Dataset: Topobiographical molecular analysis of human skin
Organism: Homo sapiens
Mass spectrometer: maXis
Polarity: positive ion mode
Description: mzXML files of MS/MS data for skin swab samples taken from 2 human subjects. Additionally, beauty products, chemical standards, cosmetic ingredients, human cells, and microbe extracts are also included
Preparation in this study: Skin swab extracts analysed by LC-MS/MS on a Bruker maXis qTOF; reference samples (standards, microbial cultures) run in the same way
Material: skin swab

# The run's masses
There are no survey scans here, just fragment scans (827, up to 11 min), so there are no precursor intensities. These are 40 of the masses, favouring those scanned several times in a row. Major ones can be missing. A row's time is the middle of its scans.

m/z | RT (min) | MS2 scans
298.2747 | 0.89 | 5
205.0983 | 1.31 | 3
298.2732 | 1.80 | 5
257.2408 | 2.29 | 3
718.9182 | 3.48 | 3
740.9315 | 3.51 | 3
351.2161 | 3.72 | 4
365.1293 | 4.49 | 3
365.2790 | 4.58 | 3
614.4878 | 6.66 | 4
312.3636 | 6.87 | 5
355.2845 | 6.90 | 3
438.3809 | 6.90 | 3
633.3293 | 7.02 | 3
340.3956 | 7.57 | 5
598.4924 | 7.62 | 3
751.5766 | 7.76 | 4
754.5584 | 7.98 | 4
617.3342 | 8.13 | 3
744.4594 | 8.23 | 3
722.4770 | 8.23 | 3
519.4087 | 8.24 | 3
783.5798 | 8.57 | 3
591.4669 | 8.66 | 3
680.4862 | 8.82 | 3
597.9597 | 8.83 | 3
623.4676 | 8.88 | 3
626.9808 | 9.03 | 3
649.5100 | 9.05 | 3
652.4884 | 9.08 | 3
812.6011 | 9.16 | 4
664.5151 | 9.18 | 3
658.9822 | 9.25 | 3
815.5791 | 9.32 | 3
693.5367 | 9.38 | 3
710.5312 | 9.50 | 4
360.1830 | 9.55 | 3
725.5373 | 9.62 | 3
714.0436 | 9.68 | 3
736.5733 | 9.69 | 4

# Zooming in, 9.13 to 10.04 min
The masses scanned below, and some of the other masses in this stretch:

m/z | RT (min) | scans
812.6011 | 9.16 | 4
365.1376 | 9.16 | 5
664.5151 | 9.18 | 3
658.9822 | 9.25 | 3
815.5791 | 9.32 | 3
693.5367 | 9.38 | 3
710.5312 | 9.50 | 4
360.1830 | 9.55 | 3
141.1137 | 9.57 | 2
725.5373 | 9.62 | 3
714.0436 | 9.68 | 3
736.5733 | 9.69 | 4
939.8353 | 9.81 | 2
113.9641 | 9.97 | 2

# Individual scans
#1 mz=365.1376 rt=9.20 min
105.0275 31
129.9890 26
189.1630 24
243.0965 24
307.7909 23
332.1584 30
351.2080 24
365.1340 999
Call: The ion is C20H22NaO5+. This ion alone may not settle the call.

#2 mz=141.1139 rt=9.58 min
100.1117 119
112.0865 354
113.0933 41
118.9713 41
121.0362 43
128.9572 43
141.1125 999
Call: Likely formula C6H12N4 ([M+H]+, ion C6H13N4+). This scan alone may not settle the call. (p = 0.85).
Structure candidates for C6H12N4 [M+H]+, most likely first: 0.25 Methenamine, C1N2CN3CN1CN(C2)C3 | 0.75 not listed
Peak assignments: m/z 112.0865 C5H10N3+ (CH3N lost) | m/z 141.1125 C6H13N4+ precursor

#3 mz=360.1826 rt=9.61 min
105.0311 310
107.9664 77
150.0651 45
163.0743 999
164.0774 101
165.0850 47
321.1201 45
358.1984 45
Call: Likely Di(propylene glycol) dibenzoate, CC(COCC(C)OC(=O)c1ccccc1)OC(=O)c1ccccc1 or a close isomer (C20H22O5, [M+NH4]+). (p = 0.82). Likely class: Benzene and substituted derivatives.
Structure candidates for C20H22O5 [M+NH4]+, most likely first: 0.34 Di(propylene glycol) dibenzoate, CC(COCC(C)OC(=O)c1ccccc1)OC(=O)c1ccccc1 | 0.14 2-(2-benzoyloxypropoxy)propyl benzoate, CC(COC(=O)c1ccccc1)OCC(C)OC(=O)c1ccccc1 | 0.06 2-(1-benzoyloxypropan-2-yloxy)propyl benzoate, CC(COC(=O)c1ccccc1)OC(C)COC(=O)c1ccccc1 | 0.04 3-(3-benzoyloxypropoxy)propyl benzoate, O=C(OCCCOCCCOC(=O)c1ccccc1)c1ccccc1 | 0.42 not listed
Peak assignments: m/z 105.0311 C7H5O+ | m/z 163.0743 C10H11O2+

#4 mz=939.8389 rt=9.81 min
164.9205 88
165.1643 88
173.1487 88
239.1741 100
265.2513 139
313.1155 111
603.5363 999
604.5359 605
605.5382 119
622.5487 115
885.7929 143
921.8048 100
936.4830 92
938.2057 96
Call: Likely formula C61H110O6 ([M+H]+, ion C61H111O6+). (p = 0.80). Likely class: Glycerolipids.
Peak assignments: m/z 165.1643 C12H21+ | m/z 265.2513 C18H33O+ | m/z 603.5363 C39H71O4+

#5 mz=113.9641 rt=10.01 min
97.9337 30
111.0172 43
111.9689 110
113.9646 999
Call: Likely inorganic or metal-containing ion. (p = 0.80)

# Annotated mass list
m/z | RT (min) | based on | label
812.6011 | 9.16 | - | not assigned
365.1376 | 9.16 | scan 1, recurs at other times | probably C20H22NaO5+ (perhaps background, or a peak's tail)
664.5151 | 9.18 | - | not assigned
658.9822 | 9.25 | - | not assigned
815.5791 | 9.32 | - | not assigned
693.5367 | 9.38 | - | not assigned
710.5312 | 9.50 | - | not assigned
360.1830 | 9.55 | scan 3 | likely Di(propylene glycol) dibenzoate or an isomer, C20H22O5 [M+NH4]+, usually a lab contaminant
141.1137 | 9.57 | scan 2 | probably C6H12N4 [M+H]+
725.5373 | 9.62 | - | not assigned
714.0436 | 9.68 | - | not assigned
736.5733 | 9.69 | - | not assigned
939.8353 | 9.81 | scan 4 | probably C61H110O6 [M+H]+
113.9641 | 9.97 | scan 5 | probably an inorganic or metal-containing ion